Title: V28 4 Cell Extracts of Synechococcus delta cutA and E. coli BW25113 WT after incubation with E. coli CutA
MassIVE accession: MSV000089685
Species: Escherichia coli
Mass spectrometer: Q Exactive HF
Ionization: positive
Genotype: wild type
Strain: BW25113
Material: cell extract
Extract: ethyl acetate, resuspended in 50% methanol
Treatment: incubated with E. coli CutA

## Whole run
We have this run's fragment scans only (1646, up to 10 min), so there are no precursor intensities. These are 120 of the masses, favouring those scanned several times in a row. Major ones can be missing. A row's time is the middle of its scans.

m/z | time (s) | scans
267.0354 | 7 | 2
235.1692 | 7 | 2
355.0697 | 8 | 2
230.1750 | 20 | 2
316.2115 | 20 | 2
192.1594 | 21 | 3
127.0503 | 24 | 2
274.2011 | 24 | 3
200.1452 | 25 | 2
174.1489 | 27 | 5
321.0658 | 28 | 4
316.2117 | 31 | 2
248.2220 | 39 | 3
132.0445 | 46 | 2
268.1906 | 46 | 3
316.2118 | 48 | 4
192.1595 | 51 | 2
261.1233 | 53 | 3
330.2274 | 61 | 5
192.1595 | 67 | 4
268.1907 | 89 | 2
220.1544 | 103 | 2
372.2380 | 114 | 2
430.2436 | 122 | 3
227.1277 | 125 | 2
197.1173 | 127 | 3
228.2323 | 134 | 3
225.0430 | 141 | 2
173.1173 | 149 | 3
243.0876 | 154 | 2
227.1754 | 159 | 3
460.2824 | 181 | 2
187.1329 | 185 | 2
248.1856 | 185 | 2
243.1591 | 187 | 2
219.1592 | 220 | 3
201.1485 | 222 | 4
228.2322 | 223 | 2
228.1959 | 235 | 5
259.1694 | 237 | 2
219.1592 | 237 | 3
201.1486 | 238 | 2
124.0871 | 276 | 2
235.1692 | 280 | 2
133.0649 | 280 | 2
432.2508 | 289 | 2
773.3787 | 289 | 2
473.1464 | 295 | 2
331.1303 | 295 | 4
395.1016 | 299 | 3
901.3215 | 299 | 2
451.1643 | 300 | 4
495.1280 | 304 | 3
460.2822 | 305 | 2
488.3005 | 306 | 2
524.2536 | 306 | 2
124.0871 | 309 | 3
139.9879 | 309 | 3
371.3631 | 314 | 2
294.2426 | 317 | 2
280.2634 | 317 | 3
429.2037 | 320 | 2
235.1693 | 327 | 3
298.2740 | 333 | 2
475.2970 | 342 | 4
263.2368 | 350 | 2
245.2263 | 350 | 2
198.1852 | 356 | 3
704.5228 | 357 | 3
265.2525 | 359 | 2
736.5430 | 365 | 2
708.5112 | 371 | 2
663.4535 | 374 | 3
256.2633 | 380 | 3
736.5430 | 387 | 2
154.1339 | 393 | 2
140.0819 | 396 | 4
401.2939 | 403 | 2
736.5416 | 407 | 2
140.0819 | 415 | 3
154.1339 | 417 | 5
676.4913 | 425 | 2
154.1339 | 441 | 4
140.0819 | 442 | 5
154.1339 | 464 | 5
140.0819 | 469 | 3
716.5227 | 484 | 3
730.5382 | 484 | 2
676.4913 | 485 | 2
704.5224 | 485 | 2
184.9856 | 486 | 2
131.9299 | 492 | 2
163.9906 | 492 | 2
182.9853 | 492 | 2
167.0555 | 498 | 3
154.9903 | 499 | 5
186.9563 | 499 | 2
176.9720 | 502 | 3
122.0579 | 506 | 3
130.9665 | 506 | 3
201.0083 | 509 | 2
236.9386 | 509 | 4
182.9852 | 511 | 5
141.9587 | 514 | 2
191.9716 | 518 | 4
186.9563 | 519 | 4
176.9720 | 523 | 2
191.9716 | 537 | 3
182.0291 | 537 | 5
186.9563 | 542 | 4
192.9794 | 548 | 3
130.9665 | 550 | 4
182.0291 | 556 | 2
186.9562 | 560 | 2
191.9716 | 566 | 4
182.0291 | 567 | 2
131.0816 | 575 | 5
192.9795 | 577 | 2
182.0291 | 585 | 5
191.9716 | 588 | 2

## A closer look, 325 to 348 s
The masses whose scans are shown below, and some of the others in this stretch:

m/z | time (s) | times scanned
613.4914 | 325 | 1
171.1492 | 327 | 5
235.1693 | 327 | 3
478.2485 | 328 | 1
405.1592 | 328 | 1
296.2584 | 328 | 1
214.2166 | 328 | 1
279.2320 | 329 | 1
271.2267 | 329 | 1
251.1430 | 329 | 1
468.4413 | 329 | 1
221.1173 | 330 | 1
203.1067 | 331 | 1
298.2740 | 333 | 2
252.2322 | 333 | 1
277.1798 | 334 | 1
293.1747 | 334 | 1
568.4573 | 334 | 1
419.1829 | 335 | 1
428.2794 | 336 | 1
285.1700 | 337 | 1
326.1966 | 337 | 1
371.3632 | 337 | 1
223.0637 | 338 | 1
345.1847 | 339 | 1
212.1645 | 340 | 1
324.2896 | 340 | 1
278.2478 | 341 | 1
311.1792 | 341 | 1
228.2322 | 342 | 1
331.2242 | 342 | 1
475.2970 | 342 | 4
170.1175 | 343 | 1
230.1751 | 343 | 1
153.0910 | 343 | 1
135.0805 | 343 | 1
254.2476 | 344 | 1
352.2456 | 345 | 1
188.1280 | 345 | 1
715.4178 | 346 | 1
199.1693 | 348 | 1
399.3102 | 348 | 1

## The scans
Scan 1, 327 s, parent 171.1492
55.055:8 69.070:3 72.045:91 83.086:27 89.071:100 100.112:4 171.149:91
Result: Likely formula C9H18N2O ([M+H]+, ion C9H19N2O+). (p = 0.90).
Annotated peaks:
171.149 = precursor
89.071 = C3H9N2O+ (loss of C6H10)
83.086 = C6H11+ (loss of C3H8N2O)
72.045 = C3H6NO+ (loss of C6H13N)
55.055 = C4H7+
Candidates for C9H18N2O [M+H]+, with the chance of each:
3-Cyclohexyl-1,1-dimethylurea, CN(C)C(=O)NC1CCCCC1 (0.28)
something else (0.72)

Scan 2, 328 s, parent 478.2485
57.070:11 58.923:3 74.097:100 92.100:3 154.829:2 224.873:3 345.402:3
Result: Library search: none. Tentative formulas, best first: C31H32N3O2+ 0.22. Fragments with one fitting formula: 74.097 C4H12N+, 57.070 C4H9+.

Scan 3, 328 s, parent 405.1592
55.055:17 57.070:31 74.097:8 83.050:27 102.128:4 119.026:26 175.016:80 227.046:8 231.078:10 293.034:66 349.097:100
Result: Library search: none. No formula scored well. Precursor loses C4H8 to 349.097. Fragments with one fitting formula: 83.050 C5H7O+, 74.097 C4H12N+, 57.070 C4H9+.

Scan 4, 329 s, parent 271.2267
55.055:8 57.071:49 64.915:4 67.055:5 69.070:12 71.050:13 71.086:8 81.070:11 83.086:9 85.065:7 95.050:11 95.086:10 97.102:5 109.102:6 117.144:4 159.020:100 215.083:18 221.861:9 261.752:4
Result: The ion is C16H31O3+. Another ion of the same compound would help confirm this.

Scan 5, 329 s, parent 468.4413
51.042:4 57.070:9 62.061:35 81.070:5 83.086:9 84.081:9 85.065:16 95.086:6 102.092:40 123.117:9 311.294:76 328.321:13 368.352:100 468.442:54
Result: The ion is C29H58NO3+.

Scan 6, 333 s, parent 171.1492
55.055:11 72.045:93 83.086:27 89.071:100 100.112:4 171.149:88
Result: Likely formula C9H18N2O ([M+H]+, ion C9H19N2O+). (p = 0.90).
Annotated peaks:
171.149 = precursor
100.112 = C6H14N+ (loss of C3H5NO)
89.071 = C3H9N2O+ (loss of C6H10)
83.086 = C6H11+ (loss of C3H8N2O)
72.045 = C3H6NO+ (loss of C6H13N)
55.055 = C4H7+
Candidates for C9H18N2O [M+H]+, with the chance of each:
3-Cyclohexyl-1,1-dimethylurea, CN(C)C(=O)NC1CCCCC1 (0.28)
something else (0.72)

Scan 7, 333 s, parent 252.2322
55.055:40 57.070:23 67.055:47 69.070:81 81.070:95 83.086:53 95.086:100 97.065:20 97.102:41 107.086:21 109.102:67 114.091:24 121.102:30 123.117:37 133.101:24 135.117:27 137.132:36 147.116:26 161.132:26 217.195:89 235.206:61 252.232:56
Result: A weak lead: FA 16:2 amide, C16H29NO, [M+H]+. (p = 0.54).
Annotated peaks:
252.232 = precursor
235.206 = C16H27O+ (loss of NH3)
217.195 = C16H25+ (loss of H2O + NH3)
137.132 = C10H17+
135.117 = C10H15+
133.101 = C10H13+
123.117 = C9H15+
121.102 = C9H13+
114.091 = C6H12NO+
109.102 = C8H13+
107.086 = C8H11+
97.102 = C7H13+
97.065 = C6H9O+
95.086 = C7H11+
83.086 = C6H11+
81.070 = C6H9+
69.070 = C5H9+
67.055 = C5H7+
57.070 = C4H9+
55.055 = C4H7+

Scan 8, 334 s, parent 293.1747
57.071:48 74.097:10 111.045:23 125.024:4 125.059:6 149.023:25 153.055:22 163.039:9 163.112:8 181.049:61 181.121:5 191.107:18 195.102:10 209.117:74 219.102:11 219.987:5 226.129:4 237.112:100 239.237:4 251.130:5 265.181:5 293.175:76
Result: Likely formula C17H24O4 ([M+H]+, ion C17H25O4+). (p = 0.81).
Annotated peaks:
293.175 = precursor
265.181 = C16H25O3+ (loss of CO)
237.112 = C13H17O4+ (loss of C4H8)
219.102 = C13H15O3+ (loss of C4H10O)
209.117 = C12H17O3+ (loss of C5H8O)
195.102 = C11H15O3+ (loss of C6H10O)
191.107 = C12H15O2+
181.049 = C9H9O4+
163.112 = C11H15O+
163.039 = C9H7O3+
153.055 = C8H9O3+
149.023 = C8H5O3+
125.059 = C7H9O2+
125.024 = C6H5O3+
111.045 = C6H7O2+
57.071 = C4H9+

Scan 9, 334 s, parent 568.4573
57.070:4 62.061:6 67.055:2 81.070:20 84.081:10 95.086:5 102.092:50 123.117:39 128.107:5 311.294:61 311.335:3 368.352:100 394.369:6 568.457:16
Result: Likely formula C33H61NO6 ([M+H]+, ion C33H62NO6+).

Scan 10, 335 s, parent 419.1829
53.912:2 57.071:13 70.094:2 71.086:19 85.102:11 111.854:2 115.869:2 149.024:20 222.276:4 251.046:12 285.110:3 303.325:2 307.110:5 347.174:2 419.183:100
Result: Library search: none. No formula scored well. Fragments with one fitting formula: 85.102 C6H13+, 71.086 C5H11+.

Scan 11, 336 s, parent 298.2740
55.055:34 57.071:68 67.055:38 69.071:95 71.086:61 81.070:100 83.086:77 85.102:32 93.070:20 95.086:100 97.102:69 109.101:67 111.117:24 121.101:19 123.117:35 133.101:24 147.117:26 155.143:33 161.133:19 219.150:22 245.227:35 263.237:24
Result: The ion is C18H36NO2+. (p = 1.00).
Annotated peaks:
263.237 = C18H31O+ (loss of H2O + NH3)
245.227 = C18H29+ (loss of 2 H2O + NH3)
161.133 = C12H17+
155.143 = C10H19O+
147.117 = C11H15+
133.101 = C10H13+
123.117 = C9H15+
121.101 = C9H13+
111.117 = C8H15+
109.101 = C8H13+
97.102 = C7H13+
95.086 = C7H11+
93.070 = C7H9+
85.102 = C6H13+
83.086 = C6H11+
81.070 = C6H9+
71.086 = C5H11+
69.071 = C5H9+
67.055 = C5H7+
57.071 = C4H9+
55.055 = C4H7+

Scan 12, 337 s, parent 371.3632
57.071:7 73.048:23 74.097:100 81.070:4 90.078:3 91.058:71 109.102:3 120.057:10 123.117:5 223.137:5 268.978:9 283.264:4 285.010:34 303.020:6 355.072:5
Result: Ion formula probably C22H47N2O2+. Some main peaks are unassigned, so the spectrum may be mixed.

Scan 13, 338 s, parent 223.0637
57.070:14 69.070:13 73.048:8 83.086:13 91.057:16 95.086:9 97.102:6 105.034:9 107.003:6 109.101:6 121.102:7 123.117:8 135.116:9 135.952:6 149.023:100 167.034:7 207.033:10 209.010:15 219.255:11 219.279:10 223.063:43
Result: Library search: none. No formula scored well. Fragments with one fitting formula: 97.102 C7H13+, 95.086 C7H11+, 83.086 C6H11+, 69.070 C5H9+, 57.070 C4H9+.

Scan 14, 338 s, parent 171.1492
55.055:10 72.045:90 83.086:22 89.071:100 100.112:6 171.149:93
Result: Likely formula C9H18N2O ([M+H]+, ion C9H19N2O+). (p = 0.90).
Annotated peaks:
171.149 = precursor
100.112 = C6H14N+ (loss of C3H5NO)
89.071 = C3H9N2O+ (loss of C6H10)
83.086 = C6H11+ (loss of C3H8N2O)
72.045 = C3H6NO+ (loss of C6H13N)
55.055 = C4H7+
Candidates for C9H18N2O [M+H]+, with the chance of each:
3-Cyclohexyl-1,1-dimethylurea, CN(C)C(=O)NC1CCCCC1 (0.28)
something else (0.72)

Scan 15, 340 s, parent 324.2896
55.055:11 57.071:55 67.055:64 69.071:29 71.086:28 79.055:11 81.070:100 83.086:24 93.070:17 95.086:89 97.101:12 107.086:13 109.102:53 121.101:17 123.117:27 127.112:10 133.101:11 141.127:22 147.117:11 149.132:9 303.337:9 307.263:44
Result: Likely formula C20H34O2 ([M+NH4]+, ion C20H38NO2+). (p = 0.85).
Annotated peaks:
307.263 = C20H35O2+ (loss of NH3)
147.117 = C11H15+
141.127 = C9H17O+
133.101 = C10H13+
127.112 = C8H15O+
123.117 = C9H15+
121.101 = C9H13+
109.102 = C8H13+
107.086 = C8H11+
97.101 = C7H13+
95.086 = C7H11+
93.070 = C7H9+
83.086 = C6H11+
81.070 = C6H9+
79.055 = C6H7+
71.086 = C5H11+
69.071 = C5H9+
67.055 = C5H7+
57.071 = C4H9+
55.055 = C4H7+

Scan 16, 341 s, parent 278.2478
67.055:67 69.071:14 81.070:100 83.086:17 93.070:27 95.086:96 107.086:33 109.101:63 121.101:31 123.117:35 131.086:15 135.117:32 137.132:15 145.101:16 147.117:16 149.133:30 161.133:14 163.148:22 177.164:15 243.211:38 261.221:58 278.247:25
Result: Probably FA 18:3 amide, C18H31NO, as [M+H]+. (p = 0.73).
Annotated peaks:
278.247 = precursor
243.211 = C18H27+ (loss of H2O + NH3)
177.164 = C13H21+
163.148 = C12H19+
161.133 = C12H17+
149.133 = C11H17+
147.117 = C11H15+
145.101 = C11H13+
137.132 = C10H17+
135.117 = C10H15+
131.086 = C10H11+
123.117 = C9H15+
121.101 = C9H13+
109.101 = C8H13+
107.086 = C8H11+
95.086 = C7H11+
93.070 = C7H9+
83.086 = C6H11+
81.070 = C6H9+
69.071 = C5H9+
67.055 = C5H7+

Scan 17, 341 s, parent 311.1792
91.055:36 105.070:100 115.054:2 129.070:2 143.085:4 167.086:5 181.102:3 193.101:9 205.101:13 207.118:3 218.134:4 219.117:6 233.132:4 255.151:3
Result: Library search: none. Tentative formulas, best first: C24H23+ 0.76; C16H27N2O2S+ 0.14. Under C24H23+: peaks explained: 219.117 C17H15+, 205.101 C16H13+, 193.101 C15H13+, 167.086 C13H11+, 105.070 C8H9+, 91.055 C7H7+.

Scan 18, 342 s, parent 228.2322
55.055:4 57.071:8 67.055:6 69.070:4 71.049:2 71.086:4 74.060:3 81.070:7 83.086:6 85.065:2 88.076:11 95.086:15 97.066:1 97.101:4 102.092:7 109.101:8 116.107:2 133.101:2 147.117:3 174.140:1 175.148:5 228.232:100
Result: Tentatively Tetradecanamide, CCCCCCCCCCCCCC(N)=O or a related isomer (C14H29NO, [M+H]+). (p = 0.70). Likely class: Fatty Acyls.
Annotated peaks:
228.232 = precursor
116.107 = C6H14NO+
109.101 = C8H13+
102.092 = C5H12NO+
97.101 = C7H13+
97.066 = C6H9O+
95.086 = C7H11+
88.076 = C4H10NO+
85.065 = C5H9O+
83.086 = C6H11+
81.070 = C6H9+
74.060 = C3H8NO+
71.086 = C5H11+
71.049 = C4H7O+
69.070 = C5H9+
67.055 = C5H7+
57.071 = C4H9+
55.055 = C4H7+

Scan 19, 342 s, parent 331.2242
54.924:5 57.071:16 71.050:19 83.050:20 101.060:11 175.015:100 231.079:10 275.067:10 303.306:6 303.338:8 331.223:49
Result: The ion is C19H32NaO3+. Another ion of the same compound would help confirm this.

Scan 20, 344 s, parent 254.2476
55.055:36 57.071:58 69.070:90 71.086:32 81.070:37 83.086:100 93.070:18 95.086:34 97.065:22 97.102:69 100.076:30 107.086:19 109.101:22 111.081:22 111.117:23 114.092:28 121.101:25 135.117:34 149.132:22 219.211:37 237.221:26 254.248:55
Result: Likely formula C16H31NO ([M+H]+, ion C16H32NO+). (p = 0.75). Likely class: Fatty Acyls.
Annotated peaks:
254.248 = precursor
237.221 = C16H29O+ (loss of NH3)
219.211 = C16H27+ (loss of H2O + NH3)
135.117 = C10H15+
121.101 = C9H13+
114.092 = C6H12NO+
111.117 = C8H15+
111.081 = C7H11O+
109.101 = C8H13+
107.086 = C8H11+
100.076 = C5H10NO+
97.102 = C7H13+
97.065 = C6H9O+
95.086 = C7H11+
93.070 = C7H9+
83.086 = C6H11+
81.070 = C6H9+
71.086 = C5H11+
69.070 = C5H9+
57.071 = C4H9+
55.055 = C4H7+

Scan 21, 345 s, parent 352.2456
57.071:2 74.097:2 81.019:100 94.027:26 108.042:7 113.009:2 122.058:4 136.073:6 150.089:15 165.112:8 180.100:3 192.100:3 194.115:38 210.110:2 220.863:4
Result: Likely formula C18H35NO4 ([M+Na]+, ion C18H35NNaO4+). (p = 0.78).
Annotated peaks:
194.115 = C9H17NNaO2+
165.112 = C7H17O4+
150.089 = C7H13NNaO+
136.073 = C6H11NNaO+
108.042 = C4H7NNaO+
94.027 = C3H5NNaO+
Candidates for C18H35NO4 [M+Na]+, with the chance of each:
CCCCCCCCC1OOC(CCCCCCCC(N)=O)O1 (in silico) (0.19)
something else (0.81)

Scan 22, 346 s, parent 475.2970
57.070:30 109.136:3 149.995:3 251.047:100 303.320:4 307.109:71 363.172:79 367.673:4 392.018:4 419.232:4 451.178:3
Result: [M+H]+ of C28H43O4P; best candidate, uncertain: bis(2,4-ditert-butylphenyl) hydrogen phosphate, CC(C)(C)c1ccc(OP(=O)(O)Oc2ccc(C(C)(C)C)cc2C(C)(C)C)c(C(C)(C)C)c1.

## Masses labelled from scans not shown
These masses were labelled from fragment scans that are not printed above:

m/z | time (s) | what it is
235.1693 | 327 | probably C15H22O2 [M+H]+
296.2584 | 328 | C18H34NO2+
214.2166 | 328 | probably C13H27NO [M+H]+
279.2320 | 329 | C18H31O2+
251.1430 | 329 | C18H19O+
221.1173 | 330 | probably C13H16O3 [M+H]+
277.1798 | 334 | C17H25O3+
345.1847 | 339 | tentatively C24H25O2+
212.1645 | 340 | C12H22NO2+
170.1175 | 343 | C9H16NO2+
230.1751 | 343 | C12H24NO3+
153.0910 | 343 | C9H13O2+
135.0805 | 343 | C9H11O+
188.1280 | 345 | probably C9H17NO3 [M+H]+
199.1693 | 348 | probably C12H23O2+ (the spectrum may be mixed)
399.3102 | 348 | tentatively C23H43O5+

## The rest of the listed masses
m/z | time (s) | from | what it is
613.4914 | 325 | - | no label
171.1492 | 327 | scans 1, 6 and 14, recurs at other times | probably C9H18N2O [M+H]+ (perhaps background, or a peak's tail)
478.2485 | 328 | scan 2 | no label
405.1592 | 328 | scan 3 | no label
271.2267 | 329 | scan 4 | probably C16H31O3+
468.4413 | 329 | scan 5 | probably C29H58NO3+
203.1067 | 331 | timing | probably [M+H-H2O]+ of the molecule that gives 221.1173 (C13H16O3)
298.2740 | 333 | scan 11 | C18H36NO2+
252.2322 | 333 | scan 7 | tentatively FA 16:2 amide, C16H29NO [M+H]+
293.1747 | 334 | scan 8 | probably C17H24O4 [M+H]+
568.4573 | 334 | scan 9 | probably C33H61NO6 [M+H]+
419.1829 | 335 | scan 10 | no label
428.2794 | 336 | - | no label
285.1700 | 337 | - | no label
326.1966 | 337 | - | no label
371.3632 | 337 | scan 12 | tentatively C22H47N2O2+ (the spectrum may be mixed)
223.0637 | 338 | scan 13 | no label
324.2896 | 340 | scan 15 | probably C20H34O2 [M+NH4]+
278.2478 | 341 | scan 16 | likely FA 18:3 amide, C18H31NO [M+H]+
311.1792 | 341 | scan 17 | no label
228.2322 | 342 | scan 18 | tentatively Tetradecanamide or an isomer, C14H29NO [M+H]+, usually a lab contaminant
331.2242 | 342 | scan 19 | probably C19H32NaO3+
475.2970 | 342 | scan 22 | tentatively bis(2,4-ditert-butylphenyl) hydrogen phosphate, C28H43O4P [M+H]+, usually a lab contaminant
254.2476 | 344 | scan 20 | probably C16H31NO [M+H]+
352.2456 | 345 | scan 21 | probably C18H35NO4 [M+Na]+
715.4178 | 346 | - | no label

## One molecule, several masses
- At 330 s, 2 masses probably come from one molecule, C13H16O3: 221.1173 [M+H]+ and 203.1067 [M+H-H2O]+.